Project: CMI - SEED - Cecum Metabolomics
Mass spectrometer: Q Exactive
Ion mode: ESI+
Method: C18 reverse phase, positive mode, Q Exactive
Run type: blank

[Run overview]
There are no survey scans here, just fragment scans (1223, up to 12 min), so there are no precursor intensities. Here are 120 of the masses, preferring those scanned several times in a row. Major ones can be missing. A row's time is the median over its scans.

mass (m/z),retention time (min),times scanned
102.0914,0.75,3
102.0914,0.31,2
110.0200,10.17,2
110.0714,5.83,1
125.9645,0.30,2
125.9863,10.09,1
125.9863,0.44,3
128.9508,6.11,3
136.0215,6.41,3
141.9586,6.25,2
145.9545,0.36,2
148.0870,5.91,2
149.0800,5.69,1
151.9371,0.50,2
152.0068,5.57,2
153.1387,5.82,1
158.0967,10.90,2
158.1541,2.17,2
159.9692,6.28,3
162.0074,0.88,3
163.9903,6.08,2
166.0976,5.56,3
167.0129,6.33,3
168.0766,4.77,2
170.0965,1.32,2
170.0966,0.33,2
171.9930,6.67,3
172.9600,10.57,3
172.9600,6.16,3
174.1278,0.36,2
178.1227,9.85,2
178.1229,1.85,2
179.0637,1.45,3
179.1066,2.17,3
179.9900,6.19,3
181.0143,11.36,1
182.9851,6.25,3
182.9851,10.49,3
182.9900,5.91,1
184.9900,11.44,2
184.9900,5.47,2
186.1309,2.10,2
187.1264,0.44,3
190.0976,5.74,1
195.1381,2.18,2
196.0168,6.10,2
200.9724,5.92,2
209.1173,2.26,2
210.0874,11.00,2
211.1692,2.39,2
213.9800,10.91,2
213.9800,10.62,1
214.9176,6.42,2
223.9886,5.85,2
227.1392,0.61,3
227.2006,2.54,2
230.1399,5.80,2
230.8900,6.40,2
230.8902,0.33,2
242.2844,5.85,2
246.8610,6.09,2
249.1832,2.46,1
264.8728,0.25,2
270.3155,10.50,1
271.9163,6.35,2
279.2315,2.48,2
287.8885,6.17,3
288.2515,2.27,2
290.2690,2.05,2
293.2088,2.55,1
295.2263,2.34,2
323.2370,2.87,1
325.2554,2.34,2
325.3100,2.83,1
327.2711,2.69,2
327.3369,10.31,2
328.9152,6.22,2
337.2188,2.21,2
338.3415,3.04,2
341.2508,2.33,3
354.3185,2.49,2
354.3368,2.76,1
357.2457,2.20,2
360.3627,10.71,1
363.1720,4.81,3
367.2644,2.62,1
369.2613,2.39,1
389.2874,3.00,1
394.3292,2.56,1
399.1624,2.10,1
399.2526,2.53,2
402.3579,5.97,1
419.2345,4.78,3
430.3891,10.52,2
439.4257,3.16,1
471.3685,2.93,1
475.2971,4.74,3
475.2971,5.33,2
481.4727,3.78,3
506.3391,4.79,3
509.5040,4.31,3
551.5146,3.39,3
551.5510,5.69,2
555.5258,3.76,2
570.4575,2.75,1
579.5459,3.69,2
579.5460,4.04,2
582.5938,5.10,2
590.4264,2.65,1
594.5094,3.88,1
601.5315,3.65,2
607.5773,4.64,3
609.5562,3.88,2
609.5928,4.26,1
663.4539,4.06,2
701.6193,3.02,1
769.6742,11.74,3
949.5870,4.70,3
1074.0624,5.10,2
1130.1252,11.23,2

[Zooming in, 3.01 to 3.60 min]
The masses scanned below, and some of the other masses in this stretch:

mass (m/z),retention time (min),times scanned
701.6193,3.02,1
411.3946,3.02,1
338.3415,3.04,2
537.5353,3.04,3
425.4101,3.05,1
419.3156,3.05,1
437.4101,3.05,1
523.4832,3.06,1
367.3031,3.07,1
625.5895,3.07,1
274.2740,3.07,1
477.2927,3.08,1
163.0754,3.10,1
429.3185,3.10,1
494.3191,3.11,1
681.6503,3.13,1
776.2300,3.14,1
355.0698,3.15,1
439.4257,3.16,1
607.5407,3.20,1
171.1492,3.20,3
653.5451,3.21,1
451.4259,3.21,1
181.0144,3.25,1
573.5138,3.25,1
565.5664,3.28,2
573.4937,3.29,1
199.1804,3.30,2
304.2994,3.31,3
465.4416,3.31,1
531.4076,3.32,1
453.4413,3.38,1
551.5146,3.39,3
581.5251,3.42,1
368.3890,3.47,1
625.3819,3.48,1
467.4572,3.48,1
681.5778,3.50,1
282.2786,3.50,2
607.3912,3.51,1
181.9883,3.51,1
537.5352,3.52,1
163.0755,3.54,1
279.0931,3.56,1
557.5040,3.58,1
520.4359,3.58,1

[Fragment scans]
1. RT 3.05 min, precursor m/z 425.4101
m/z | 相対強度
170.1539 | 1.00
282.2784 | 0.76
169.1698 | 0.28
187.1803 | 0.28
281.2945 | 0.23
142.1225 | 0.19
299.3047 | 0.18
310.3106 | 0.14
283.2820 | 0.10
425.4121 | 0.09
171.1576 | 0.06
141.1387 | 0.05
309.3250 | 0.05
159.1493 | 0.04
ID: C26H53N2O2+; most likely C26H52N2O2 as [M+H]+. No structure assigned. Estimated probability 0.97.
Annotated peaks:
425.4121: C26H53N2O2+ (precursor)
310.3106: C20H40NO+
309.3250: C20H41N2+
299.3047: C18H39N2O+
282.2784: C18H36NO+
281.2945: C18H37N2+
187.1803: C10H23N2O+
170.1539: C10H20NO+
169.1698: C10H21N2+
142.1225: C8H16NO+
141.1387: C8H17N2+
Structure candidates for C26H52N2O2 [M+H]+, most likely first:
CCCCCCCCCCCCCCCC(=O)NCCNC(=O)CCCCCCC (in silico), p=20%
not listed, p=80%

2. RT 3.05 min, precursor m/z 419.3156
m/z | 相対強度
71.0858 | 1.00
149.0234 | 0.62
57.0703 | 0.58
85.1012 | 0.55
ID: Precursor ion composition C26H43O4+; no structure assigned.
Annotated peaks:
149.0234: C8H5O3+
85.1012: C6H13+
71.0858: C5H11+
57.0703: C4H9+

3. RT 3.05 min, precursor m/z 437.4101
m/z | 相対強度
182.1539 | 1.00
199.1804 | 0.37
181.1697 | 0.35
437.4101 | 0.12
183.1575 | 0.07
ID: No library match. Ranked ion formulas (unconfirmed): C27H53N2O2+, score 0.89. Top candidate: [M+H]+ of C27H52N2O2. Assuming C27H53N2O2+: fragments: 199.1804 C11H23N2O+, 182.1539 C11H20NO+, 181.1697 C11H21N2+.

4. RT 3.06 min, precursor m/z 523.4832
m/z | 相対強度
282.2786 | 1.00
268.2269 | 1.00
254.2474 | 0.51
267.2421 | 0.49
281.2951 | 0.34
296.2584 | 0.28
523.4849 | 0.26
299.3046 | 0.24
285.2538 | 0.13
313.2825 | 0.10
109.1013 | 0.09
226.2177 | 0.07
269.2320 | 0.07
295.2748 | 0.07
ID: Ion formula C32H63N2O3+; adduct and structure open. Estimated probability 0.93.
Annotated peaks:
523.4849: C32H63N2O3+ (precursor)
299.3046: C18H39N2O+
296.2584: C18H34NO2+
295.2748: C18H35N2O+
285.2538: C16H33N2O2+
282.2786: C18H36NO+
281.2951: C18H37N2+
268.2269: C16H30NO2+
267.2421: C16H31N2O+
254.2474: C16H32NO+
109.1013: C8H13+

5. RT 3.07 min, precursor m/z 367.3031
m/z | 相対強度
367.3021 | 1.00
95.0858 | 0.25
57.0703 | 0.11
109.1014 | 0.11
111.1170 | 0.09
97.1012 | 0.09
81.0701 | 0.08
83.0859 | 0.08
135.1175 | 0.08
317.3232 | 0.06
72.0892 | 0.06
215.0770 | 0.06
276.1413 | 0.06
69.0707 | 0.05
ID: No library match. Ranked ion formulas (unconfirmed): C23H43OS+, score 0.41. Fragments with one fitting formula: 135.1175 C10H15+, 111.1170 C8H15+, 109.1014 C8H13+, 97.1012 C7H13+, 95.0858 C7H11+, 83.0859 C6H11+, 81.0701 C6H9+, 57.0703 C4H9+.

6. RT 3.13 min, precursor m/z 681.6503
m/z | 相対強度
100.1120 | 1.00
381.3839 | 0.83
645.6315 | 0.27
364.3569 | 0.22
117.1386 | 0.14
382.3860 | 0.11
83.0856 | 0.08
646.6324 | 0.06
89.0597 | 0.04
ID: Ion formula C42H85N2O4+; adduct and structure open. Estimated probability 1.00. Likely class: Fatty Acyls.
Annotated peaks:
645.6315: C42H81N2O2+ (loss of 2 H2O)
381.3839: C24H49N2O+
364.3569: C24H46NO+
117.1386: C6H17N2+
100.1120: C6H14N+
83.0856: C6H11+

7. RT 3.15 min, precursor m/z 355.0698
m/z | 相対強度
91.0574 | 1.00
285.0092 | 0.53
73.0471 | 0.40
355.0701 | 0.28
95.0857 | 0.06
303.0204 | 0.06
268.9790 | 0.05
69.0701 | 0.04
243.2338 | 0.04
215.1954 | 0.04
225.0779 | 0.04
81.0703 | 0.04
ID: Reads as siloxane background ion. Estimated probability 0.95.

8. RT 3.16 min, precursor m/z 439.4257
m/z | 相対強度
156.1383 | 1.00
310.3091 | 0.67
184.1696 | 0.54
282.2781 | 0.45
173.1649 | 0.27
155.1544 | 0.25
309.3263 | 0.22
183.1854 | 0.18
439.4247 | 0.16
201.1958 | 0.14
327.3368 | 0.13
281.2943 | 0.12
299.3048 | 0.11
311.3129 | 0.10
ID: C27H55N2O2+; most likely C27H54N2O2 as [M+H]+. No structure assigned. Estimated probability 0.99.
Annotated peaks:
439.4247: C27H55N2O2+ (precursor)
327.3368: C20H43N2O+
310.3091: C20H40NO+
309.3263: C20H41N2+
299.3048: C18H39N2O+
282.2781: C18H36NO+
281.2943: C18H37N2+
201.1958: C11H25N2O+
184.1696: C11H22NO+
183.1854: C11H23N2+
173.1649: C9H21N2O+
156.1383: C9H18NO+
155.1544: C9H19N2+

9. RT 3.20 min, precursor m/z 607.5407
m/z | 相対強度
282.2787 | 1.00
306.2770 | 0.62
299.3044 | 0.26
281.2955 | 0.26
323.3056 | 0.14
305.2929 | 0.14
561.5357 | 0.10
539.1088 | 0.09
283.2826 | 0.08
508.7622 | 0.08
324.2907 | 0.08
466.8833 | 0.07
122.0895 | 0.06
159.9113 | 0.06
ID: C37H71N2O4+; most likely C37H70N2O4 as [M+H]+. No structure assigned. Estimated probability 0.71.
Annotated peaks:
561.5357: C36H69N2O2+ (loss of CH2O2)
324.2907: C20H38NO2+
323.3056: C20H39N2O+
299.3044: C18H39N2O+
282.2787: C18H36NO+
281.2955: C18H37N2+

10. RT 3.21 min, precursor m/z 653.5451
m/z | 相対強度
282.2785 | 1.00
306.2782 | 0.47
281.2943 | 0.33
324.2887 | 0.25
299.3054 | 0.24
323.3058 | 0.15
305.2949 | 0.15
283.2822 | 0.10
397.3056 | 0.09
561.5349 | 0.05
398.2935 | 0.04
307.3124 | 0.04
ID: C38H73N2O6+; most likely C38H72N2O6 as [M+H]+. No structure assigned. Estimated probability 0.75.
Annotated peaks:
561.5349: C36H69N2O2+ (loss of C2H4O4)
397.3056: C22H41N2O4+
324.2887: C20H38NO2+
323.3058: C20H39N2O+
306.2782: C20H36NO+
305.2949: C20H37N2+
299.3054: C18H39N2O+
282.2785: C18H36NO+
281.2943: C18H37N2+

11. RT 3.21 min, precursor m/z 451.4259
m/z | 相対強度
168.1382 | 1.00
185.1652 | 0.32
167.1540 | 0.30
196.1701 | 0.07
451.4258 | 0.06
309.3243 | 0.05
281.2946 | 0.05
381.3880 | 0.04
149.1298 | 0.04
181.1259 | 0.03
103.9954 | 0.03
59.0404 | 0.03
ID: Ion formula C28H55N2O2+; adduct and structure open. Estimated probability 0.98.
Annotated peaks:
451.4258: C28H55N2O2+ (precursor)
281.2946: C18H37N2+
196.1701: C12H22NO+
185.1652: C10H21N2O+
168.1382: C10H18NO+
167.1540: C10H19N2+

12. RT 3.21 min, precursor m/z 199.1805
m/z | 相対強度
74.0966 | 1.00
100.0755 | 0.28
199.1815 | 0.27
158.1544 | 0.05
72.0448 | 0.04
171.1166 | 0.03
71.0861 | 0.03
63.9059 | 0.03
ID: C11H23N2O+; most likely C11H22N2O as [M+H]+. No structure assigned. Estimated probability 0.83.
Annotated peaks:
199.1815: C11H23N2O+ (precursor)
158.1544: C9H20NO+ (loss of C2H3N)
100.0755: C5H10NO+ (loss of C6H13N)
74.0966: C4H12N+
Structure candidates for C11H22N2O [M+H]+, most likely first:
3-cyclohexyl-1,1-diethylurea, CCN(CC)C(=O)NC1CCCCC1, p=19%
not listed, p=81%

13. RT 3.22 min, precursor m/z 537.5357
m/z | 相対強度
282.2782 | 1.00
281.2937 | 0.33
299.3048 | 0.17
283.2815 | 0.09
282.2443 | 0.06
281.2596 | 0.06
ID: C34H69N2O2+; most likely C34H68N2O2 as [M+H]+. No structure assigned. Estimated probability 0.99. Likely class: Fatty Acyls.
Annotated peaks:
299.3048: C18H39N2O+
282.2782: C18H36NO+
281.2596: C17H33N2O+
Structure candidates for C34H68N2O2 [M+H]+, most likely first:
N-[2-(hexadecanoylamino)ethyl]hexadecanamide, CCCCCCCCCCCCCCCC(=O)NCCNC(=O)CCCCCCCCCCCCCCC, p=58%
not listed, p=42%

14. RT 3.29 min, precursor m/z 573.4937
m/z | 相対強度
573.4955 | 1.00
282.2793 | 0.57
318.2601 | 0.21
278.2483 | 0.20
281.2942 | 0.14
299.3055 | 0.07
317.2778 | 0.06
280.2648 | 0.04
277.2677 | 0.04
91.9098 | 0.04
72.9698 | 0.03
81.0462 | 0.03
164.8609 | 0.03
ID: Ion formula probably C34H66N2NaO3+. Another ion of the same compound would help confirm this. Estimated probability 0.63.
Annotated peaks:
573.4955: C34H66N2NaO3+ (precursor)
299.3055: C18H39N2O+
282.2793: C18H36NO+
281.2942: C18H37N2+
280.2648: C18H34NO+
278.2483: C18H32NO+

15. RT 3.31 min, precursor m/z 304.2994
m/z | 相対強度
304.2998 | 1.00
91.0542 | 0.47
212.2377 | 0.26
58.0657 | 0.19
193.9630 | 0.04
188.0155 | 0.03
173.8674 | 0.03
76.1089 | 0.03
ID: Ion formula C21H38N+; adduct and structure open. Estimated probability 1.00. Likely class: Benzene and substituted derivatives.
Annotated peaks:
304.2998: C21H38N+ (precursor)
212.2377: C14H30N+ (loss of C7H8)
91.0542: C7H7+
58.0657: C3H8N+

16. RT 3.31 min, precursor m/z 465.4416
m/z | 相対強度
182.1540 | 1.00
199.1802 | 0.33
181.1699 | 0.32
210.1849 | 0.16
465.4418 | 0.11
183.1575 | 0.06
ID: Formula only (level 4): ion C29H57N2O2+; adduct uncertain.
Annotated peaks:
465.4418: C29H57N2O2+ (precursor)
210.1849: C13H24NO+
199.1802: C11H23N2O+
182.1540: C11H20NO+
181.1699: C11H21N2+

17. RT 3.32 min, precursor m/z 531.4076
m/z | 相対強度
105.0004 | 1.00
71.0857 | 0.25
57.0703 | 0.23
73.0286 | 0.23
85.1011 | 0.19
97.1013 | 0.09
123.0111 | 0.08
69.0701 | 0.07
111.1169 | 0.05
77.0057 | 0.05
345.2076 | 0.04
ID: [M+H]+ of C30H58O5S; probably CCCCCCCCCCCCOC(=O)CCSCCC(=O)OCCCCCCC(O)CCCCC or a near isomer. Estimated probability 0.87. Likely class: Carboxylic acids and derivatives.
Annotated peaks:
123.0111: C3H7O3S+
111.1169: C8H15+
105.0004: C3H5O2S+
97.1013: C7H13+
85.1011: C6H13+
77.0057: C2H5OS+
73.0286: C3H5O2+
71.0857: C5H11+
69.0701: C5H9+
57.0703: C4H9+

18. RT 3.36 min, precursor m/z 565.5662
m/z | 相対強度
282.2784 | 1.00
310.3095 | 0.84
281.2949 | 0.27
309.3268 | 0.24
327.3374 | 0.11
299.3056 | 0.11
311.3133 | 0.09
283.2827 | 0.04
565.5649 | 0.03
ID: C36H73N2O2+; most likely C36H72N2O2 as [M+H]+. No structure assigned. Estimated probability 0.99. Likely class: Fatty Acyls.
Annotated peaks:
565.5649: C36H73N2O2+ (precursor)
327.3374: C20H43N2O+
310.3095: C20H40NO+
309.3268: C20H41N2+
299.3056: C18H39N2O+
282.2784: C18H36NO+
281.2949: C18H37N2+
Structure candidates for C36H72N2O2 [M+H]+, most likely first:
N-[2-(hexadecanoylamino)ethyl]octadecanamide, CCCCCCCCCCCCCCCCCC(=O)NCCNC(=O)CCCCCCCCCCCCCCC, p=57%
not listed, p=43%

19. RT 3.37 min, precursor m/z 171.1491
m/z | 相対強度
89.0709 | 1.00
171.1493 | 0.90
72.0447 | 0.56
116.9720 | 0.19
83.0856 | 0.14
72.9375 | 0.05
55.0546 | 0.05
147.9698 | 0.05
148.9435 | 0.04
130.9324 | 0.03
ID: C9H19N2O+; most likely C9H18N2O as [M+H]+. No structure assigned. Estimated probability 0.97.
Annotated peaks:
171.1493: C9H19N2O+ (precursor)
89.0709: C3H9N2O+ (loss of C6H10)
83.0856: C6H11+ (loss of C3H8N2O)
72.0447: C3H6NO+ (loss of C6H13N)
55.0546: C4H7+
Structure candidates for C9H18N2O [M+H]+, most likely first:
3-Cyclohexyl-1,1-dimethylurea, CN(C)C(=O)NC1CCCCC1, p=41%
not listed, p=59%

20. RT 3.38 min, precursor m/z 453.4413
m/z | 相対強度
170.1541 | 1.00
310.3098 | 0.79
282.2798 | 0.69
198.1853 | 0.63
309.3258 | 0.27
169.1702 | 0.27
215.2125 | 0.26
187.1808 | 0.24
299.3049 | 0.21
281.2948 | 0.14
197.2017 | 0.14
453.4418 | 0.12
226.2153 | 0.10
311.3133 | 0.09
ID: C28H57N2O2+; most likely C28H56N2O2 as [M+H]+. No structure assigned. Estimated probability 0.97.
Annotated peaks:
453.4418: C28H57N2O2+ (precursor)
310.3098: C20H40NO+
309.3258: C20H41N2+
299.3049: C18H39N2O+
282.2798: C18H36NO+
281.2948: C18H37N2+
215.2125: C12H27N2O+
198.1853: C12H24NO+
197.2017: C12H25N2+
187.1808: C10H23N2O+
170.1541: C10H20NO+
169.1702: C10H21N2+
Structure candidates for C28H56N2O2 [M+H]+, most likely first:
N-[2-(octanoylamino)ethyl]octadecanamide, CCCCCCCCCCCCCCCCCC(=O)NCCNC(=O)CCCCCCC, p=48%
CCCCCCCCCCCCCCCC(=O)NCCNC(=O)CCCCCCCCC (in silico), p=3%
not listed, p=49%

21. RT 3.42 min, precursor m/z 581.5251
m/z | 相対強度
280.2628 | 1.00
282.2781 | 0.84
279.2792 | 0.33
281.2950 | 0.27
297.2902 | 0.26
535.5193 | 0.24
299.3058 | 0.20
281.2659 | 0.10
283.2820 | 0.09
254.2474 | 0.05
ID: Ion formula probably C35H69N2O4+. Estimated probability 0.72.
Annotated peaks:
535.5193: C34H67N2O2+ (loss of CH2O2)
299.3058: C18H39N2O+
297.2902: C18H37N2O+
282.2781: C18H36NO+
281.2950: C18H37N2+
280.2628: C18H34NO+
279.2792: C18H35N2+
254.2474: C16H32NO+

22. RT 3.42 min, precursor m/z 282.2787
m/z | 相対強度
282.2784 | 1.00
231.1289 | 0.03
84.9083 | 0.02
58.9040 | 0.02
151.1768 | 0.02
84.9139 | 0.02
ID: Ion formula C18H36NO+; adduct and structure open. Possibly formed in the source.

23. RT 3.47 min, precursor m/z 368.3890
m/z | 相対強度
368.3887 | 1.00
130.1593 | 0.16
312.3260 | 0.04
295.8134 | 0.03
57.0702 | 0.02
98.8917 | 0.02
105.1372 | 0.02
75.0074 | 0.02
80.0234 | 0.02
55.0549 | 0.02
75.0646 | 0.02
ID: C24H50NO+; most likely C24H49NO as [M+H]+. No structure assigned. Estimated probability 0.92. Likely class: Fatty Acyls.
Annotated peaks:
368.3887: C24H50NO+ (precursor)
312.3260: C20H42NO+ (loss of C4H8)
130.1593: C8H20N+
57.0702: C4H9+
55.0549: C4H7+
Structure candidates for C24H49NO [M+H]+, most likely first:
N,N-dibutylhexadecanamide, CCCCCCCCCCCCCCCC(=O)N(CCCC)CCCC, p=50%
not listed, p=50%

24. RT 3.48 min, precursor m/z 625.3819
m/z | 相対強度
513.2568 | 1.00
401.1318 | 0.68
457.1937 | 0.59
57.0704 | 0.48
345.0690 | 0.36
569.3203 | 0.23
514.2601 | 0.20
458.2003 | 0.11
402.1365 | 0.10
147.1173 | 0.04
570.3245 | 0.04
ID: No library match. No confident formula. Precursor loses C4H8 to 569.3203. Fragments with one fitting formula: 57.0704 C4H9+.

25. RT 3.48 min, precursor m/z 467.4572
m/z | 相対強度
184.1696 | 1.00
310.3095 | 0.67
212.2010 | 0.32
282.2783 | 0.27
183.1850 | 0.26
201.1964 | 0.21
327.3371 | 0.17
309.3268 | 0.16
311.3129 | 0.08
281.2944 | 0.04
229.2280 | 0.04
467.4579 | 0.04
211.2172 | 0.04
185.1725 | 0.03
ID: C29H59N2O2+; most likely C29H58N2O2 as [M+H]+. No structure assigned. Estimated probability 0.99.
Annotated peaks:
467.4579: C29H59N2O2+ (precursor)
327.3371: C20H43N2O+
310.3095: C20H40NO+
309.3268: C20H41N2+
282.2783: C18H36NO+
281.2944: C18H37N2+
229.2280: C13H29N2O+
212.2010: C13H26NO+
201.1964: C11H25N2O+
184.1696: C11H22NO+
183.1850: C11H23N2+
Structure candidates for C29H58N2O2 [M+H]+, most likely first:
N-[2-(nonanoylamino)ethyl]octadecanamide, CCCCCCCCCCCCCCCCCC(=O)NCCNC(=O)CCCCCCCC, p=39%
not listed, p=61%

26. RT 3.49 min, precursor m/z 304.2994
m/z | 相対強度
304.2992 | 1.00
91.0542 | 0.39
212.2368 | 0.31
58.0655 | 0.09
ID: Tentatively Benzododecinium, CCCCCCCCCCCC[N+](C)(C)Cc1ccccc1 or a related isomer (C21H38N, [M]+). Estimated probability 0.60. Likely class: Benzene and substituted derivatives.
Annotated peaks:
304.2992: C21H38N+ (precursor)
212.2368: C14H30N+ (loss of C7H8)
91.0542: C7H7+
58.0655: C3H8N+

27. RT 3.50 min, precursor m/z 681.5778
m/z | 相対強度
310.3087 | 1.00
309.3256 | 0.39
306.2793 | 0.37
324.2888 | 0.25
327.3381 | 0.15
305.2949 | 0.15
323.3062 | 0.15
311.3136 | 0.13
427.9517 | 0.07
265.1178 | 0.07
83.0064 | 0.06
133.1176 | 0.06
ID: C40H77N2O6+; most likely C40H76N2O6 as [M+H]+. No structure assigned. Estimated probability 0.74.
Annotated peaks:
327.3381: C20H43N2O+
324.2888: C20H38NO2+
323.3062: C20H39N2O+
309.3256: C20H41N2+
306.2793: C20H36NO+
305.2949: C20H37N2+
265.1178: C13H17N2O4+

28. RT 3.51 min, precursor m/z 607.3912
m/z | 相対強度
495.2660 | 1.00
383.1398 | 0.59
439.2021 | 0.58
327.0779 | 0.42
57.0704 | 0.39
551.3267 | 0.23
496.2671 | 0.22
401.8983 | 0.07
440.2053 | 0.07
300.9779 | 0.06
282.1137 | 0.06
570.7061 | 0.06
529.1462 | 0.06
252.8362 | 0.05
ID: C38H56O4P+; most likely C38H55O4P as [M+H]+. No structure assigned. Estimated probability 0.95. Likely class: Organic phosphoric acids and derivatives.
Annotated peaks:
551.3267: C34H48O4P+ (loss of C4H8)
495.2660: C30H40O4P+
439.2021: C26H32O4P+
383.1398: C22H24O4P+
327.0779: C18H16O4P+
57.0704: C4H9+
Structure candidates for C38H55O4P [M+H]+, most likely first:
CC(C)(C)c1ccc(OP(=O)(Oc2ccc(C(C)(C)C)cc2C(C)(C)C)Oc2ccc(C(C)(C)C)cc2C(C)(C)C)cc1 (in silico), p=15%
(2-tert-butylphenyl) bis(2,4-ditert-butylphenyl) phosphate, CC(C)(C)c1ccc(OP(=O)(Oc2ccccc2C(C)(C)C)Oc2ccc(C(C)(C)C)cc2C(C)(C)C)c(C(C)(C)C)c1, p=14%
not listed, p=71%

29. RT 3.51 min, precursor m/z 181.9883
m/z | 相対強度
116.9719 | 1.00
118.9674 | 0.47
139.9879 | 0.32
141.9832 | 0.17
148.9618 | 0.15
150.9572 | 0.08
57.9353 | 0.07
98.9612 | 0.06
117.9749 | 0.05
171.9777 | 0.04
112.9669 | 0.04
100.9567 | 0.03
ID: Reads as inorganic or metal-containing ion. Estimated probability 0.80.

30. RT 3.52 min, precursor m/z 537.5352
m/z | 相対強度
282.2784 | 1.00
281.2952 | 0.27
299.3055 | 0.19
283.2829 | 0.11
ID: C34H69N2O2+; most likely C34H68N2O2 as [M+H]+. No structure assigned. Estimated probability 1.00. Likely class: Fatty Acyls.
Annotated peaks:
299.3055: C18H39N2O+
282.2784: C18H36NO+
281.2952: C18H37N2+
Structure candidates for C34H68N2O2 [M+H]+, most likely first:
N-[2-(hexadecanoylamino)ethyl]hexadecanamide, CCCCCCCCCCCCCCCC(=O)NCCNC(=O)CCCCCCCCCCCCCCC, p=58%
not listed, p=42%

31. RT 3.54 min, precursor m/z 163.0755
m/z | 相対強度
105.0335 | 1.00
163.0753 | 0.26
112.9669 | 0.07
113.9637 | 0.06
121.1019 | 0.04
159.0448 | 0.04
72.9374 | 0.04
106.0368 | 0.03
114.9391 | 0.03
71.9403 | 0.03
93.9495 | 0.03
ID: C10H11O2+; most likely C10H10O2 as [M+H]+. No structure assigned. Estimated probability 0.82.
Annotated peaks:
163.0753: C10H11O2+ (precursor)
105.0335: C7H5O+ (loss of C3H6O)
Structure candidates for C10H10O2 [M+H]+, most likely first:
1-hexa-1,3,5-triynoxybutan-2-ol, C#CC#CC#COCC(O)CC, p=20%
1-(7-methoxycyclohepta-1,3,4,6-tetraen-1-yl)ethanone, COC1=CC=C=CC=C1C(C)=O, p=16%
Allyl benzoate, C=CCOC(=O)c1ccccc1, p=12%
not listed, p=52%

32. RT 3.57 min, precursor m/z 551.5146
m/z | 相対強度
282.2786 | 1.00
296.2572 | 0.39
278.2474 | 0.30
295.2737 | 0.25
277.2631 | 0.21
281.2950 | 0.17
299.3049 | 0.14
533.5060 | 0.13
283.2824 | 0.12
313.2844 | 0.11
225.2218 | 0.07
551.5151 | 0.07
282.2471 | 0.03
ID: Ion formula probably C34H67N2O3+. Estimated probability 0.84.
Annotated peaks:
551.5151: C34H67N2O3+ (precursor)
533.5060: C34H65N2O2+ (loss of H2O)
313.2844: C18H37N2O2+
299.3049: C18H39N2O+
296.2572: C18H34NO2+
295.2737: C18H35N2O+
282.2786: C18H36NO+
281.2950: C18H37N2+
278.2474: C18H32NO+
277.2631: C18H33N2+
225.2218: C15H29O+

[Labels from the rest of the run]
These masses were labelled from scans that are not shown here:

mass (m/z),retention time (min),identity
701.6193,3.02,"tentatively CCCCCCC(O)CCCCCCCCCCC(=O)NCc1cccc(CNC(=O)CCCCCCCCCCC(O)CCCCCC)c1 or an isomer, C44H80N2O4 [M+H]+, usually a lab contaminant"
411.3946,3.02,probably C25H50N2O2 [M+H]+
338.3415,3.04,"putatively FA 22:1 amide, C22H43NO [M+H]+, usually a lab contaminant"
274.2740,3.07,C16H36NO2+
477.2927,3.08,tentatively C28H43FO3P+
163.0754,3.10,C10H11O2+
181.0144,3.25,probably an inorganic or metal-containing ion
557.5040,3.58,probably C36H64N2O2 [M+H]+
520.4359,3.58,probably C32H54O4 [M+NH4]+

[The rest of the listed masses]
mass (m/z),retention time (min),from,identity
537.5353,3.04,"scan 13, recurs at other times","probably C34H68N2O2 [M+H]+ (perhaps background, or a peak's tail)"
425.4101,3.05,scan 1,probably C26H52N2O2 [M+H]+
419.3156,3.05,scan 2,C26H43O4+
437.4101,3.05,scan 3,unknown
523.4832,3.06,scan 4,C32H63N2O3+
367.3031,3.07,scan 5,unknown
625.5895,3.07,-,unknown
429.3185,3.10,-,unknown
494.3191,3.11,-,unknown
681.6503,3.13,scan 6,C42H85N2O4+
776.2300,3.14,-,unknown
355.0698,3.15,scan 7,probably a siloxane background ion
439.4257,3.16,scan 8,probably C27H54N2O2 [M+H]+
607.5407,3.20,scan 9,probably C37H70N2O4 [M+H]+
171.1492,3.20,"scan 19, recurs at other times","probably C9H18N2O [M+H]+ (perhaps background, or a peak's tail)"
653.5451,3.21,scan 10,probably C38H72N2O6 [M+H]+
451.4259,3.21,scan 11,C28H55N2O2+
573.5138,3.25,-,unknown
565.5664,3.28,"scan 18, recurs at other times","probably C36H72N2O2 [M+H]+ (perhaps background, or a peak's tail)"
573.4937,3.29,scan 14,tentatively C34H66N2NaO3+
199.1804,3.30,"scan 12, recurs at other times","probably C11H22N2O [M+H]+ (perhaps background, or a peak's tail)"
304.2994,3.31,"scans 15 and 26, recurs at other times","tentatively Benzododecinium or an isomer, C21H38N [M]+, usually a lab contaminant (perhaps background, or a peak's tail)"
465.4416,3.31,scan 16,C29H57N2O2+
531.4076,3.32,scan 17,"likely CCCCCCCCCCCCOC(=O)CCSCCC(=O)OCCCCCCC(O)CCCCC or an isomer, C30H58O5S [M+H]+, usually a lab contaminant"
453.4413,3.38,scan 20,probably C28H56N2O2 [M+H]+
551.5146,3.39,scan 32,tentatively C34H67N2O3+
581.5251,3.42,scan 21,tentatively C35H69N2O4+
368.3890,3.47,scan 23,probably C24H49NO [M+H]+
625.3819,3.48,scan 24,unknown
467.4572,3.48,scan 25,probably C29H58N2O2 [M+H]+
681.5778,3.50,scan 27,probably C40H76N2O6 [M+H]+
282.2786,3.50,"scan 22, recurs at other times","probably C18H36NO+ (perhaps background, or a peak's tail)"
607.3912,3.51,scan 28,probably C38H55O4P [M+H]+
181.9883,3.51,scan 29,probably an inorganic or metal-containing ion
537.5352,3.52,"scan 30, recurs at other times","probably C34H68N2O2 [M+H]+ (perhaps background, or a peak's tail)"
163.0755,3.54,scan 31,probably C10H10O2 [M+H]+
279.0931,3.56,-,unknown